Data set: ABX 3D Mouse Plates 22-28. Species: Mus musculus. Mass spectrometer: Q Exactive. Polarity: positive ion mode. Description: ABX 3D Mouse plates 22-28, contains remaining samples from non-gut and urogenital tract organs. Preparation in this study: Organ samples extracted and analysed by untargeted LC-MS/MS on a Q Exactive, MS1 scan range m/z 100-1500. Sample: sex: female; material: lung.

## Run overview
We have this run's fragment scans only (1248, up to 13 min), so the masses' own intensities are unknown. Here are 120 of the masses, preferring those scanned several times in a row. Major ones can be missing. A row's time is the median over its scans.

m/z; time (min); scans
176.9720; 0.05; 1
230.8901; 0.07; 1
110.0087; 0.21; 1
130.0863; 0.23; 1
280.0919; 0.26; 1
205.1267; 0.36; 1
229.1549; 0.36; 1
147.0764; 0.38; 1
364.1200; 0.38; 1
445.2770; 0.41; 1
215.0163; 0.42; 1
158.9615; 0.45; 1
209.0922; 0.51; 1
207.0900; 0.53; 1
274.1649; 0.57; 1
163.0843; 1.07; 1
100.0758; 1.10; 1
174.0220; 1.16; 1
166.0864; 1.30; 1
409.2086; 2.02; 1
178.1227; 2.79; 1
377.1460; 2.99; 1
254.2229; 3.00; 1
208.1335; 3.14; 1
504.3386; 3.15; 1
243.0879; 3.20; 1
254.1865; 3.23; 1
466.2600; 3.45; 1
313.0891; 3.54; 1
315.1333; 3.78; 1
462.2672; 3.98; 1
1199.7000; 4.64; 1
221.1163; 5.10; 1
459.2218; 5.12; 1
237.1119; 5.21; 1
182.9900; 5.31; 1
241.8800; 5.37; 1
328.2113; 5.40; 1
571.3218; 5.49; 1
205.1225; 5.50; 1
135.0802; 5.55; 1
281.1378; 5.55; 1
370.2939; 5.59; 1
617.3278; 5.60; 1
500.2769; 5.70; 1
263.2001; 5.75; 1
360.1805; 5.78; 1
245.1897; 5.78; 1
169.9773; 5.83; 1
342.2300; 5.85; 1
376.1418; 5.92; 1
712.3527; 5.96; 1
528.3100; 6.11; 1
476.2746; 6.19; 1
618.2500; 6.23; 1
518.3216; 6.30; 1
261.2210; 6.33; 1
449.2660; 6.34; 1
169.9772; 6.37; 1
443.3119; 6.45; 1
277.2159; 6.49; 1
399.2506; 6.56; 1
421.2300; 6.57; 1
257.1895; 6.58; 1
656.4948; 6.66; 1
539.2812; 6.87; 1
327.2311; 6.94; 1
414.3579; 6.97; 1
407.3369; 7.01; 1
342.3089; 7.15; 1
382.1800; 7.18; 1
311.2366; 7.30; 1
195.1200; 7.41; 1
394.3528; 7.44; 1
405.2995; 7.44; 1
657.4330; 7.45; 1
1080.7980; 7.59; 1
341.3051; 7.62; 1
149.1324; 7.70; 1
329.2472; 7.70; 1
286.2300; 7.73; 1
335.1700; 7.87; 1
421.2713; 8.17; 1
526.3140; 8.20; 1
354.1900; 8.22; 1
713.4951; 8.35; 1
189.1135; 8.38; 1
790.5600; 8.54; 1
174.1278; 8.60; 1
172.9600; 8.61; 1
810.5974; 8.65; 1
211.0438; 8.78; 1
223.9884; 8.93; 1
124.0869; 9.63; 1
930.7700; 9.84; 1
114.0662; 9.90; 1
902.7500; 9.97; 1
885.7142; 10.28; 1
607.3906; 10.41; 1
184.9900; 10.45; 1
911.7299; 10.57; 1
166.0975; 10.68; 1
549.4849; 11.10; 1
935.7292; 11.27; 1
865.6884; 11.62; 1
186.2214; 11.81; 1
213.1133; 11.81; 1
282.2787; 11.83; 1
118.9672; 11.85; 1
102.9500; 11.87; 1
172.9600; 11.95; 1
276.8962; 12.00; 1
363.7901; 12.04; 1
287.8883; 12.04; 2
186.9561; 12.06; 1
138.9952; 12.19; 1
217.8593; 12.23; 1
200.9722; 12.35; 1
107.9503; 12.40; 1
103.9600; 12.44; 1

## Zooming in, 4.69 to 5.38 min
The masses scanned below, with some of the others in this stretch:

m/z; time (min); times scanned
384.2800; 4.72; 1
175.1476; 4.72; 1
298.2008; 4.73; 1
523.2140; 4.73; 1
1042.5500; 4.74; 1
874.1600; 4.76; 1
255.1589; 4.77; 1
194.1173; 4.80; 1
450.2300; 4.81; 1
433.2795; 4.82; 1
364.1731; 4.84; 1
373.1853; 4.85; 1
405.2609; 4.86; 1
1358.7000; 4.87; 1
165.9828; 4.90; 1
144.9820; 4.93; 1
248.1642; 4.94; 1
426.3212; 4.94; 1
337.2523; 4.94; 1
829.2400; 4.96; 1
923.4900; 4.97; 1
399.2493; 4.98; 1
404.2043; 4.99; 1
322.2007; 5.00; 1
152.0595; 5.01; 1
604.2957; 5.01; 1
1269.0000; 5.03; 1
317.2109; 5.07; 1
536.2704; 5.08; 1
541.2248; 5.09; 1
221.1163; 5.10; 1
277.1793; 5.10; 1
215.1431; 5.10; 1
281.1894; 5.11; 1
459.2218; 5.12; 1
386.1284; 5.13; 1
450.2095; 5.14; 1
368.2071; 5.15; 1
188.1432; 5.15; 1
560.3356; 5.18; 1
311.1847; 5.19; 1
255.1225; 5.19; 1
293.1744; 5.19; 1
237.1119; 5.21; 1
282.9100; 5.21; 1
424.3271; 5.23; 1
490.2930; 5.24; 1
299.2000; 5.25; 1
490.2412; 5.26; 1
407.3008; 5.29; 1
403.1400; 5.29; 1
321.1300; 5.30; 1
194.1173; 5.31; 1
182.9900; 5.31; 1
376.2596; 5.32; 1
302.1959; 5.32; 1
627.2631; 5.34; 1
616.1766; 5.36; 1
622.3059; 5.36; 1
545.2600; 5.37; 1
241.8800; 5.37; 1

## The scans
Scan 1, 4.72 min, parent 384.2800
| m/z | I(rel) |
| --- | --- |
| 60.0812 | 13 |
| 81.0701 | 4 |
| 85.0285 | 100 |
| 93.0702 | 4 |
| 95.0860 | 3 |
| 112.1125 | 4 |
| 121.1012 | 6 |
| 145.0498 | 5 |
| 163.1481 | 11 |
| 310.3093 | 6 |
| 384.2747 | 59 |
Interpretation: Small ions: 163.1481 C12H19+, 145.0498 C6H9O4+, 121.1012 C9H13+, 85.0285 C4H5O2+, 60.0812 C3H10N+. Commonly read as 85.0285 (the acylcarnitine marker), though other structures fit.

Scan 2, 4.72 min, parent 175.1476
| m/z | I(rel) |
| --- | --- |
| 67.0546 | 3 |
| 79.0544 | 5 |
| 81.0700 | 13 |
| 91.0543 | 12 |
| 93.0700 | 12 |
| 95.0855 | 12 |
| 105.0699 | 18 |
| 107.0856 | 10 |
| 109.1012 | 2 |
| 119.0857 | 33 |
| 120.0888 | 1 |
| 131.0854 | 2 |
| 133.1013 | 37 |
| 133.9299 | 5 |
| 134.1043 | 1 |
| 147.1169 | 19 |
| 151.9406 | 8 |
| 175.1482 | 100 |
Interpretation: Ion formula C13H19+; adduct and structure open. Estimated probability 1.00.
Assigned peaks:
175.1482: precursor
147.1169: C11H15+ loss of C2H4
133.1013: C10H13+ loss of C3H6
131.0854: C10H11+ loss of C3H8
119.0857: C9H11+ loss of C4H8
109.1012: C8H13+ loss of C5H6
107.0856: C8H11+ loss of C5H8
105.0699: C8H9+ loss of C5H10
95.0855: C7H11+ loss of C6H8
93.0700: C7H9+ loss of C6H10
91.0543: C7H7+ loss of C6H12
81.0700: C6H9+ loss of C7H10
79.0544: C6H7+ loss of C7H12
67.0546: C5H7+ loss of C8H12
Ranked candidates for C13H20O [M+H-H2O]+:
2,5,5-trimethyl-1,3,6,7-tetrahydronaphthalen-2-ol, CC1(O)CC=C2C(=CCCC2(C)C)C1: 0.12
CC1=CC2=CC(O)CC(C)(C)C2CC1 (in silico): 0.03
other: 0.85

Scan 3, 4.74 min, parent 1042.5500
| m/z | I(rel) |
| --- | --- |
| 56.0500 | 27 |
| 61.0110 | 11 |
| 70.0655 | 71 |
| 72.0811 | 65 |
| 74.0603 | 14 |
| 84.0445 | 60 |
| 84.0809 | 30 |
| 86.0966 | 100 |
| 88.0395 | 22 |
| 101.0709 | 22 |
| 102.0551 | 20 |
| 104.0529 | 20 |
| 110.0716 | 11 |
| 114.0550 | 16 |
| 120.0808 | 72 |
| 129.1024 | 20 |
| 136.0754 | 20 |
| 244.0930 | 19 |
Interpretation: Small ions: 129.1024 C6H13N2O+, 120.0808 C8H10N+, 114.0550 C5H8NO2+, 110.0716 C5H8N3+, 102.0551 C4H8NO2+, 101.0709 C4H9N2O+, 88.0395 C3H6NO2+, 86.0966 C5H12N+, 84.0809 C5H10N+, 84.0445 C4H6NO+, 74.0603 C3H8NO+, 72.0811 C4H10N+, 70.0655 C4H8N+, 56.0500 C3H6N+. Commonly read as 120.0808 (phenylalanine immonium), 86.0966 (leucine or isoleucine immonium), 84.0809 (lysine or pipecolate immonium), though other structures fit.

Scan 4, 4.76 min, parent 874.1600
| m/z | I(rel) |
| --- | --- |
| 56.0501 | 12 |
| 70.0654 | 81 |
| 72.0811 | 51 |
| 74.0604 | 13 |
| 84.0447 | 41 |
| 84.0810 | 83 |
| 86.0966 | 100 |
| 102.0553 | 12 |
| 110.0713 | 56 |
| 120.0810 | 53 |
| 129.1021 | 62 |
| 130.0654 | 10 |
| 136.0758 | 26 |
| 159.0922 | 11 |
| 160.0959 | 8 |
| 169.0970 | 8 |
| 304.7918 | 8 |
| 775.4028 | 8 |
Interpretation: Small ions: 159.0922 C10H11N2+, 136.0758 C8H10NO+, 130.0654 C9H8N+, 120.0810 C8H10N+, 110.0713 C5H8N3+, 102.0553 C4H8NO2+, 86.0966 C5H12N+, 84.0810 C5H10N+, 84.0447 C4H6NO+, 74.0604 C3H8NO+, 72.0811 C4H10N+, 70.0654 C4H8N+, 56.0501 C3H6N+. Commonly read as 136.0758 (tyrosine immonium), 120.0810 (phenylalanine immonium), 110.0713 (histidine immonium), though other structures fit.

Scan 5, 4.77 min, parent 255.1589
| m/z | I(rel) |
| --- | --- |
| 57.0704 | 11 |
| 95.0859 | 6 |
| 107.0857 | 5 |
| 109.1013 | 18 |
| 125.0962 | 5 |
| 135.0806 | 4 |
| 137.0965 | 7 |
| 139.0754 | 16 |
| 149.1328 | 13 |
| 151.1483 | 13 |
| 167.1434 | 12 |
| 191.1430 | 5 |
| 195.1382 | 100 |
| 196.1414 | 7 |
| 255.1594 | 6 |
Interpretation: C14H23O4+; most likely C14H22O4 as [M+H]+. No structure assigned. Estimated probability 0.90.
Assigned peaks:
255.1594: precursor
195.1382: C12H19O2+ loss of C2H4O2
191.1430: C13H19O+ loss of CH2O2 + H2O
167.1434: C11H19O+ loss of C3H4O3
151.1483: C11H19+ loss of C3H4O4
149.1328: C11H17+ loss of C3H6O4
139.0754: C8H11O2+ loss of C6H12O2
137.0965: C9H13O+ loss of C5H10O3
135.0806: C9H11O+ loss of C5H12O3
125.0962: C8H13O+ loss of C6H10O3
109.1013: C8H13+ loss of C6H10O4
107.0857: C8H11+ loss of C6H12O4
95.0859: C7H11+ loss of C7H12O4
57.0704: C4H9+ loss of C10H14O4

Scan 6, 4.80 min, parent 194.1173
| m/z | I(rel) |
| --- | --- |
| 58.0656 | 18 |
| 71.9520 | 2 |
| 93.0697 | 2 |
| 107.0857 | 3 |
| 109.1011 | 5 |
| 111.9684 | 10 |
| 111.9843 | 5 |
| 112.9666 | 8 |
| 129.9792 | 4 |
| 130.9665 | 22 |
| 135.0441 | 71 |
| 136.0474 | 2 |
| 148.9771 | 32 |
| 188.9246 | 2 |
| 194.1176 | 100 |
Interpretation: Ion formula C11H16NO2+; adduct and structure open. Estimated probability 1.00.
Assigned peaks:
194.1176: precursor
135.0441: C8H7O2+ loss of C3H9N
109.1011: C8H13+ loss of C3H3NO2
58.0656: C3H8N+ loss of C8H8O2
Ranked candidates for C11H16NO2 [M]+:
(4-carboxyphenyl)methyl-trimethylazanium, C[N+](C)(C)Cc1ccc(C(=O)O)cc1: 0.38
other: 0.62

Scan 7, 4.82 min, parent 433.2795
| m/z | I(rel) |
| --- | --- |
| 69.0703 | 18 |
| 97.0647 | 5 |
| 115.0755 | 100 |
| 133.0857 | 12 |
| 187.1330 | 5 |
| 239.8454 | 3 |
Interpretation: Formula candidates: C22H41O8+ 0.79. If right, neutral C22H40O8, [M+H]+. Under C22H41O8+: fragments: 187.1330 C10H19O3+, 133.0857 C6H13O3+, 115.0755 C6H11O2+, 97.0647 C6H9O+, 69.0703 C5H9+.

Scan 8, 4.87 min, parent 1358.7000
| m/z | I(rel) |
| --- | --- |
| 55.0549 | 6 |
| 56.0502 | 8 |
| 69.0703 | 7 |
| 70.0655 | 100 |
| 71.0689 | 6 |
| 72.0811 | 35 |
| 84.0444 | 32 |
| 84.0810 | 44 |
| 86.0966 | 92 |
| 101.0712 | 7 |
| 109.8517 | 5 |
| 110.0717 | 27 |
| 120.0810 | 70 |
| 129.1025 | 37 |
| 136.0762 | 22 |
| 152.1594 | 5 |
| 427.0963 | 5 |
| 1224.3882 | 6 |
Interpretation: Small ions: 136.0762 C8H10NO+, 129.1025 C6H13N2O+, 120.0810 C8H10N+, 101.0712 C4H9N2O+, 86.0966 C5H12N+, 84.0810 C5H10N+, 84.0444 C4H6NO+, 72.0811 C4H10N+, 70.0655 C4H8N+, 69.0703 C5H9+, 56.0502 C3H6N+, 55.0549 C4H7+. Commonly read as 136.0762 (tyrosine immonium), 120.0810 (phenylalanine immonium), 86.0966 (leucine or isoleucine immonium), though other structures fit.

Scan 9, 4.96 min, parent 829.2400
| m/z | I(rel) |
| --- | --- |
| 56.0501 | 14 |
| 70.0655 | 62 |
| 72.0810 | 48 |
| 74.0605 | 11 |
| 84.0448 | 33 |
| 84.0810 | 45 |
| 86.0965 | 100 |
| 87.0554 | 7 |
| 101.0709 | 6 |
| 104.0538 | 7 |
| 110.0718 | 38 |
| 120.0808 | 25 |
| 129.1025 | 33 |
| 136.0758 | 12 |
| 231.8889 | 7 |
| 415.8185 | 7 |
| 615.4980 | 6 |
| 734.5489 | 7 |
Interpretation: Small ions: 136.0758 C8H10NO+, 129.1025 C6H13N2O+, 120.0808 C8H10N+, 101.0709 C4H9N2O+, 87.0554 C3H7N2O+, 86.0965 C5H12N+, 84.0810 C5H10N+, 84.0448 C4H6NO+, 74.0605 C3H8NO+, 72.0810 C4H10N+, 70.0655 C4H8N+, 56.0501 C3H6N+. Commonly read as 120.0808 (phenylalanine immonium), 86.0965 (leucine or isoleucine immonium), 84.0810 (lysine or pipecolate immonium), though other structures fit.

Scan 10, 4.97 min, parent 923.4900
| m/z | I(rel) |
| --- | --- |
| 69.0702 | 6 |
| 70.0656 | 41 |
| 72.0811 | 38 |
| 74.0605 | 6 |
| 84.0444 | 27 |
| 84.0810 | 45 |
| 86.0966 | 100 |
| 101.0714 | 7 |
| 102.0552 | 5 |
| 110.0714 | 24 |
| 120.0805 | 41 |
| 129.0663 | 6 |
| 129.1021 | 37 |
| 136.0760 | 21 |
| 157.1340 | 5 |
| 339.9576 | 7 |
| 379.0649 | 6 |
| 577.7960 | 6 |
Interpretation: Small ions: 157.1340 C8H17N2O+, 136.0760 C8H10NO+, 129.1021 C6H13N2O+, 129.0663 C5H9N2O2+, 120.0805 C8H10N+, 110.0714 C5H8N3+, 102.0552 C4H8NO2+, 101.0714 C4H9N2O+, 86.0966 C5H12N+, 84.0810 C5H10N+, 84.0444 C4H6NO+, 74.0605 C3H8NO+, 72.0811 C4H10N+, 70.0656 C4H8N+, 69.0702 C5H9+. Commonly read as 136.0760 (tyrosine immonium), 120.0805 (phenylalanine immonium), 110.0714 (histidine immonium), though other structures fit.

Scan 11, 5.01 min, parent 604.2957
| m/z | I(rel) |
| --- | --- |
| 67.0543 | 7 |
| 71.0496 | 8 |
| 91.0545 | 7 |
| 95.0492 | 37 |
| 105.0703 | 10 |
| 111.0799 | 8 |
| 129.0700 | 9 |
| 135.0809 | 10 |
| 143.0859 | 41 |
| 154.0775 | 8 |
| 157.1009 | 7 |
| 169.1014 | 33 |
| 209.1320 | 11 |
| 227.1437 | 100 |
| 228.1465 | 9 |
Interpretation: C28H46NO13+; most likely C28H42O13 as [M+NH4]+. No structure assigned. This scan alone may not settle the call. Estimated probability 0.89.
Assigned peaks:
227.1437: C16H19O+
209.1320: C16H17+
169.1014: C13H13+
157.1009: C12H13+
143.0859: C11H11+
135.0809: C9H11O+
129.0700: C10H9+
111.0799: C7H11O+
105.0703: C8H9+
95.0492: C6H7O+
91.0545: C7H7+
71.0496: C4H7O+
67.0543: C5H7+

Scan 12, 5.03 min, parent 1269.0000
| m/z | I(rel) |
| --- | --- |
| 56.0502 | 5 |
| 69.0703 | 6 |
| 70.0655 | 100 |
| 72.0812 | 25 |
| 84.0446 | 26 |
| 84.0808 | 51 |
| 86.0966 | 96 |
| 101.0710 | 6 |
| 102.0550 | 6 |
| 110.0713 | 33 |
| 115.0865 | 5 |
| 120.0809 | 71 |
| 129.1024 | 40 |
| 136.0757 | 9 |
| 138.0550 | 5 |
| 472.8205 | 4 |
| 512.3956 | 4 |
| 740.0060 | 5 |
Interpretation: Small ions: 138.0550 C7H8NO2+, 136.0757 C8H10NO+, 129.1024 C6H13N2O+, 120.0809 C8H10N+, 110.0713 C5H8N3+, 102.0550 C4H8NO2+, 101.0710 C4H9N2O+, 86.0966 C5H12N+, 84.0808 C5H10N+, 84.0446 C4H6NO+, 72.0812 C4H10N+, 70.0655 C4H8N+, 69.0703 C5H9+, 56.0502 C3H6N+. Commonly read as 120.0809 (phenylalanine immonium), 110.0713 (histidine immonium), 86.0966 (leucine or isoleucine immonium), though other structures fit.

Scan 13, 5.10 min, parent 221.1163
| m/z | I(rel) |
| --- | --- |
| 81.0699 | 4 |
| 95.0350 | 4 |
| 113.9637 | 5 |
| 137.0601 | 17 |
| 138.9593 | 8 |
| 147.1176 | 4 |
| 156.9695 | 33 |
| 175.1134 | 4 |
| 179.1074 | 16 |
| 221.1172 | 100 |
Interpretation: Ion formula C13H17O3+; adduct and structure open. Possibly formed in the source.

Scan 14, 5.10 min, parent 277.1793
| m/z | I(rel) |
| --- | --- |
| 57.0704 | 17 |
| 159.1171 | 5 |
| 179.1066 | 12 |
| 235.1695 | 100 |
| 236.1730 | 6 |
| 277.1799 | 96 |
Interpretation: Ion formula C17H25O3+; adduct and structure open. Estimated probability 0.99.
Assigned peaks:
277.1799: precursor
235.1695: C15H23O2+ loss of C2H2O
179.1066: C11H15O2+ loss of C6H10O
159.1171: C12H15+ loss of C5H10O3
57.0704: C4H9+

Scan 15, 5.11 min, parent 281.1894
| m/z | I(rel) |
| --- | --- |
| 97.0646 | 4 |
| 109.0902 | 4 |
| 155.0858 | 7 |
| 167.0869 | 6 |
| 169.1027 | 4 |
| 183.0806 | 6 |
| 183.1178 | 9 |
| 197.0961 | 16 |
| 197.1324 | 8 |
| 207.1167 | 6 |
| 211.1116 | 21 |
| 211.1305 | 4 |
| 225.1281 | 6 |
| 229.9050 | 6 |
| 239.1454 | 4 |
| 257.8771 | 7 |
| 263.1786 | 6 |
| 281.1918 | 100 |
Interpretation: Ion formula C20H25O+; adduct and structure open. Possibly formed in the source. Estimated probability 0.97.
Assigned peaks:
281.1918: precursor
263.1786: C20H23+ loss of H2O
225.1281: C16H17O+ loss of C4H8
211.1116: C15H15O+ loss of C5H10
207.1167: C16H15+ loss of C4H10O
197.1324: C15H17+ loss of C5H8O
197.0961: C14H13O+ loss of C6H12
183.1178: C14H15+ loss of C6H10O
183.0806: C13H11O+ loss of C7H14
155.0858: C12H11+ loss of C8H14O
97.0646: C6H9O+ loss of C14H16

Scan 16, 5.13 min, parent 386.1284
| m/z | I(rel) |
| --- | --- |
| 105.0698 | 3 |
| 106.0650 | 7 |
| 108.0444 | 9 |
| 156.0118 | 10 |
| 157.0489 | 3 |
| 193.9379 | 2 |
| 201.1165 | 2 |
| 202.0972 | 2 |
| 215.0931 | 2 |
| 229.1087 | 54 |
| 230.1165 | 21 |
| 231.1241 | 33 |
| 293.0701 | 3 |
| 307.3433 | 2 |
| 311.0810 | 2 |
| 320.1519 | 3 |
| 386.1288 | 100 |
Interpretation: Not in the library, but it fragments like Sulfapyrazole (Cc1cc(NS(=O)(=O)c2ccc(N)cc2)n(-c2ccccc2)n1) offset by +57.0215 = +C2H3NO. Ion C18H20N5O3S+, neutral C18H19N5O3S. The formula is firmer than the structure.
Assigned peaks:
386.1288: precursor
293.0701: C12H13N4O3S+ loss of C6H7N
231.1241: C12H15N4O+ loss of C6H5NO2S
230.1165: C12H14N4O+•
229.1087: C12H13N4O+ loss of C6H7NO2S
215.0931: C11H11N4O+ loss of C7H9NO2S
202.0972: C11H12N3O+ loss of C7H8N2O2S
156.0118: C6H6NO2S+
108.0444: C6H6NO+
106.0650: C7H8N+

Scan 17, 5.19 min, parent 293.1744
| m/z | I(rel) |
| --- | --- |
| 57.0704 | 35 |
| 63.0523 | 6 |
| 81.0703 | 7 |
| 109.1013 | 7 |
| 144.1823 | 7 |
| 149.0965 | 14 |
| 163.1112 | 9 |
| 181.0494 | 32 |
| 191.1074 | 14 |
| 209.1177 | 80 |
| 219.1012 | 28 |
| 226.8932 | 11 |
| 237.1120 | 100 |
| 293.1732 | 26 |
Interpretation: Best ion formula, uncertain: C17H25O4+. This scan alone may not settle the call. Estimated probability 0.80.
Assigned peaks:
293.1732: precursor
237.1120: C13H17O4+ loss of C4H8
219.1012: C13H15O3+ loss of C4H10O
209.1177: C12H17O3+ loss of C5H8O
191.1074: C12H15O2+ loss of C5H10O2
181.0494: C9H9O4+ loss of C8H16
163.1112: C11H15O+ loss of C6H10O3
149.0965: C10H13O+ loss of C7H12O3
109.1013: C8H13+ loss of C9H12O4
81.0703: C6H9+
57.0704: C4H9+

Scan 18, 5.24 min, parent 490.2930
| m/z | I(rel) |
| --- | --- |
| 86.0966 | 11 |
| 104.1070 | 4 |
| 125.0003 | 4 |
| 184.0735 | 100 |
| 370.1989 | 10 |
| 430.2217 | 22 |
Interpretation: Fragments are those of a lysophosphatidylcholine. Mass fits LPC 16:3, C24H44NO7P, as [M+H]+. The chain is known only by its carbons and double bonds.
Assigned peaks:
370.1989: C15H33NO7P+ loss of C9H12
184.0735: C5H15NO4P+
125.0003: C2H6O4P+
104.1070: C5H14NO+
86.0966: C5H12N+

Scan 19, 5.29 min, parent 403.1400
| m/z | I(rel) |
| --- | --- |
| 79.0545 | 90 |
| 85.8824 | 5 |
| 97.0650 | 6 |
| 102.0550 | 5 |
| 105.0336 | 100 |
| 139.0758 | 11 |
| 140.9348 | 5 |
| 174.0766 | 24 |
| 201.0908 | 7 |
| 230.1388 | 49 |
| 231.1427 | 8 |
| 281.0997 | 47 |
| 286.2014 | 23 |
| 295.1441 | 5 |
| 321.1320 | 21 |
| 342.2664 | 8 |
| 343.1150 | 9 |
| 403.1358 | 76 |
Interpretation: Small ions: 139.0758 C8H11O2+, 102.0550 C4H8NO2+, 97.0650 C6H9O+, 79.0545 C6H7+.

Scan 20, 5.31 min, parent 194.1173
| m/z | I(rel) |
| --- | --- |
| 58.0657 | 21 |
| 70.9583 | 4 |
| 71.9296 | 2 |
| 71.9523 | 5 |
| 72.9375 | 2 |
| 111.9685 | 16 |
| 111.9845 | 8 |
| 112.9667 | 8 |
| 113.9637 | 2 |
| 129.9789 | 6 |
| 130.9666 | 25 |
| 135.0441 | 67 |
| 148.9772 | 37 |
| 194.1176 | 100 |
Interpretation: Tentatively (4-carboxyphenyl)methyl-trimethylazanium, C[N+](C)(C)Cc1ccc(C(=O)O)cc1 (C11H16NO2, [M]+).

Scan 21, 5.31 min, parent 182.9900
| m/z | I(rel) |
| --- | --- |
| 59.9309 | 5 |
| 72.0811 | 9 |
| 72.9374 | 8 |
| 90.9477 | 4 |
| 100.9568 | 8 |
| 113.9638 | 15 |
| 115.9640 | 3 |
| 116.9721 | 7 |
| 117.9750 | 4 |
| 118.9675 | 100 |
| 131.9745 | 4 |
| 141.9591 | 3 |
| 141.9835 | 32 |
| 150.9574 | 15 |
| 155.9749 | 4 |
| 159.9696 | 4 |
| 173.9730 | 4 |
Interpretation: Reads as inorganic or metal-containing ion. Estimated probability 0.80.

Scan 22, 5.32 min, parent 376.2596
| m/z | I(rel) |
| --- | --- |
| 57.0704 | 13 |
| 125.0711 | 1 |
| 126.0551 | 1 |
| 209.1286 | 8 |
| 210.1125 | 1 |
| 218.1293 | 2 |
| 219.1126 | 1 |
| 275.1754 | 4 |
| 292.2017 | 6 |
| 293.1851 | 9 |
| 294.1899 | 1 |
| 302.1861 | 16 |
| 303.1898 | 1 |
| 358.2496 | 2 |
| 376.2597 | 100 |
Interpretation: [M+H]+ of C21H33N3O3, probably CC(C)(C)C(=O)Nc1cc(NC(=O)C(C)(C)C)cc(NC(=O)C(C)(C)C)c1. Estimated probability 0.74. Class: Benzene and substituted derivatives.
Assigned peaks:
376.2597: precursor
358.2496: C21H32N3O2+ loss of H2O
302.1861: C17H24N3O2+ loss of C4H10O
293.1851: C16H25N2O3+ loss of C5H9N
292.2017: C16H26N3O2+ from *Nc1cc(NC(=O)C(C)(C)C)cc(NC(=O)C(C)(C)C)c1
275.1754: C16H23N2O2+ from *c1cc(NC(=O)C(C)(C)C)cc(NC(=O)C(C)(C)C)c1
219.1126: C12H15N2O2+ loss of C9H19NO
218.1293: C12H16N3O+ loss of C9H18O2
210.1125: C11H16NO3+ loss of C10H18N2
209.1286: C11H17N2O2+ loss of C10H17NO
126.0551: C6H8NO2+
57.0704: C4H9+ from *C(C)(C)C
Ranked candidates for C21H33N3O3 [M+H]+:
CC(C)(C)C(=O)Nc1cc(NC(=O)C(C)(C)C)cc(NC(=O)C(C)(C)C)c1: 0.74
other: 0.26

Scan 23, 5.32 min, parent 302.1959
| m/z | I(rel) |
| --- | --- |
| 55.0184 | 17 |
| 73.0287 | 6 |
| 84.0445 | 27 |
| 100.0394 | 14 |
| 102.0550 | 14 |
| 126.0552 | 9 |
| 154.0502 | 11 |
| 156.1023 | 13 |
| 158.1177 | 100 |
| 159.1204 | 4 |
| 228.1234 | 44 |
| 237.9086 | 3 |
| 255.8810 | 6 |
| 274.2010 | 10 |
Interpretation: C15H28NO5+; most likely C15H27NO5 as [M+H]+. No structure assigned. Estimated probability 0.87.
Assigned peaks:
274.2010: C14H28NO4+ loss of CO
228.1234: C11H18NO4+ loss of C4H10O
158.1177: C8H16NO2+ loss of C7H12O3
156.1023: C8H14NO2+ loss of C7H14O3
154.0502: C7H8NO3+
126.0552: C6H8NO2+ loss of C9H20O3
102.0550: C4H8NO2+
100.0394: C4H6NO2+
84.0445: C4H6NO+
73.0287: C3H5O2+
55.0184: C3H3O+

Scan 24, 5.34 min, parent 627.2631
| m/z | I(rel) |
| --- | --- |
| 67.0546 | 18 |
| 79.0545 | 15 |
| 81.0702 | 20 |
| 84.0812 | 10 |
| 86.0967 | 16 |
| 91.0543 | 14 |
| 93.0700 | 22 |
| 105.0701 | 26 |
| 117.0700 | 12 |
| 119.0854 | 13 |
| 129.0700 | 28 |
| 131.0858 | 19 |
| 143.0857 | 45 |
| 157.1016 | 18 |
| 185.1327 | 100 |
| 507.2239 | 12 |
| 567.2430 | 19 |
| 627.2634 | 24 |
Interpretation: Losses from the precursor: C2H4O2 to 567.2430. Small ions: 157.1016 C12H13+, 143.0857 C11H11+, 131.0858 C10H11+, 129.0700 C10H9+, 119.0854 C9H11+, 117.0700 C9H9+, 105.0701 C8H9+, 93.0700 C7H9+, 91.0543 C7H7+, 86.0967 C5H12N+, 84.0812 C5H10N+, 81.0702 C6H9+, 79.0545 C6H7+, 67.0546 C5H7+. Commonly read as 86.0967 (leucine or isoleucine immonium), though other structures fit.

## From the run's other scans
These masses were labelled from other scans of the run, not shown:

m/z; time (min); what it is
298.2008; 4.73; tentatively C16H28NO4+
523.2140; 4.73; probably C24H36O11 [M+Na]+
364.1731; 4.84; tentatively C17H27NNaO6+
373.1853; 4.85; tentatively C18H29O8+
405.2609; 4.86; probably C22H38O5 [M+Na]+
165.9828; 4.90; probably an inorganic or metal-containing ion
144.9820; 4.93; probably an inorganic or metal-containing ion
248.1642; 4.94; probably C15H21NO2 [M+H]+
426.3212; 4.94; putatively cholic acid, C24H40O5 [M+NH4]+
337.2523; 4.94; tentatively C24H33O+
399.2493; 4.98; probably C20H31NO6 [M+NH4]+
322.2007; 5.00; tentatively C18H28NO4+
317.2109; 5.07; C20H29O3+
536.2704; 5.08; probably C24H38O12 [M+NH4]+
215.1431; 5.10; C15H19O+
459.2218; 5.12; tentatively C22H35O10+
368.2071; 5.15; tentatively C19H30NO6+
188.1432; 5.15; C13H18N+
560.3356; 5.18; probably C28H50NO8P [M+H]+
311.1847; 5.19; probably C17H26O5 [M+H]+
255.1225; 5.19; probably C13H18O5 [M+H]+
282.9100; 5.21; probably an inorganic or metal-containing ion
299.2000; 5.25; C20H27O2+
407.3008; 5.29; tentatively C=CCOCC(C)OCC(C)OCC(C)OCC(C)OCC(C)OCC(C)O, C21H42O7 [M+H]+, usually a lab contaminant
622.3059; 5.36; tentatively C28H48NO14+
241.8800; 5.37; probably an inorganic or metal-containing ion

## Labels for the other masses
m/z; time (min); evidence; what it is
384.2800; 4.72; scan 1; no label
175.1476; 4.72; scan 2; C13H19+
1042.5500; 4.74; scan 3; no label
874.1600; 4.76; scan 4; no label
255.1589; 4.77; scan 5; probably C14H22O4 [M+H]+
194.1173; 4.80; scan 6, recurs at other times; C11H16NO2+ (perhaps background, or a peak's tail)
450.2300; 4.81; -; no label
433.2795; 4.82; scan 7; no label
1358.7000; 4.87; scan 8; no label
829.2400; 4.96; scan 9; no label
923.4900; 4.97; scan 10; no label
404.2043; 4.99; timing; probably [M+Na]+ of the molecule that gives 399.2493 (C20H31NO6)
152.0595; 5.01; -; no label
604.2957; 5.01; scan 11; probably C28H42O13 [M+NH4]+
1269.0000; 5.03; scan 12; no label
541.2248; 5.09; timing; probably [M+Na]+ of the molecule that gives 536.2704 (C24H38O12)
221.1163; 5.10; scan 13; probably C13H17O3+
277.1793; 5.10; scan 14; C17H25O3+
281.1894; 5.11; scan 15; C20H25O+
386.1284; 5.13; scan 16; C18H20N5O3S+
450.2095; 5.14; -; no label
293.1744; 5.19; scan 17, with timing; probably [M+H-H2O]+ of the molecule that gives 311.1847 (C17H26O5)
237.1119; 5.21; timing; probably [M+H-H2O]+ of the molecule that gives 255.1225 (C13H18O5)
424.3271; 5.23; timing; probably [M+NH4]+ of the molecule that gives 407.3008 (tentatively C=CCOCC(C)OCC(C)OCC(C)OCC(C)OCC(C)OCC(C)O), usually a lab contaminant
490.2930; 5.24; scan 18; LPC 16:3, C24H44NO7P [M+H]+
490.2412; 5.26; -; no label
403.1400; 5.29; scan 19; no label
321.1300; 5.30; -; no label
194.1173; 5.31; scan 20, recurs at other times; tentatively (4-carboxyphenyl)methyl-trimethylazanium, C11H16NO2 [M]+, usually a lab contaminant (perhaps background, or a peak's tail)
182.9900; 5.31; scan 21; probably an inorganic or metal-containing ion
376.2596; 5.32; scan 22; likely CC(C)(C)C(=O)Nc1cc(NC(=O)C(C)(C)C)cc(NC(=O)C(C)(C)C)c1, C21H33N3O3 [M+H]+, usually a lab contaminant
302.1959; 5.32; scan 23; probably C15H27NO5 [M+H]+
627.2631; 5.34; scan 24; no label
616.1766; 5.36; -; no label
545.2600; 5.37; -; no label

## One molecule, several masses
- At 4.98 min, 2 masses probably come from one molecule, C20H31NO6: 399.2493 [M+NH4]+ and 404.2043 [M+Na]+.
- At 5.08 min, 2 masses probably come from one molecule, C24H38O12: 536.2704 [M+NH4]+ and 541.2248 [M+Na]+.
- At 5.19 min, 2 masses probably come from one molecule, C17H26O5: 311.1847 [M+H]+ and 293.1744 [M+H-H2O]+.
- At 5.19 min, 2 masses probably come from one molecule, C13H18O5: 255.1225 [M+H]+ and 237.1119 [M+H-H2O]+.
- At 5.29 min, 2 masses probably come from one molecule, tentatively C=CCOCC(C)OCC(C)OCC(C)OCC(C)OCC(C)OCC(C)O (C21H42O7), usually a lab contaminant: 407.3008 [M+H]+ and 424.3271 [M+NH4]+.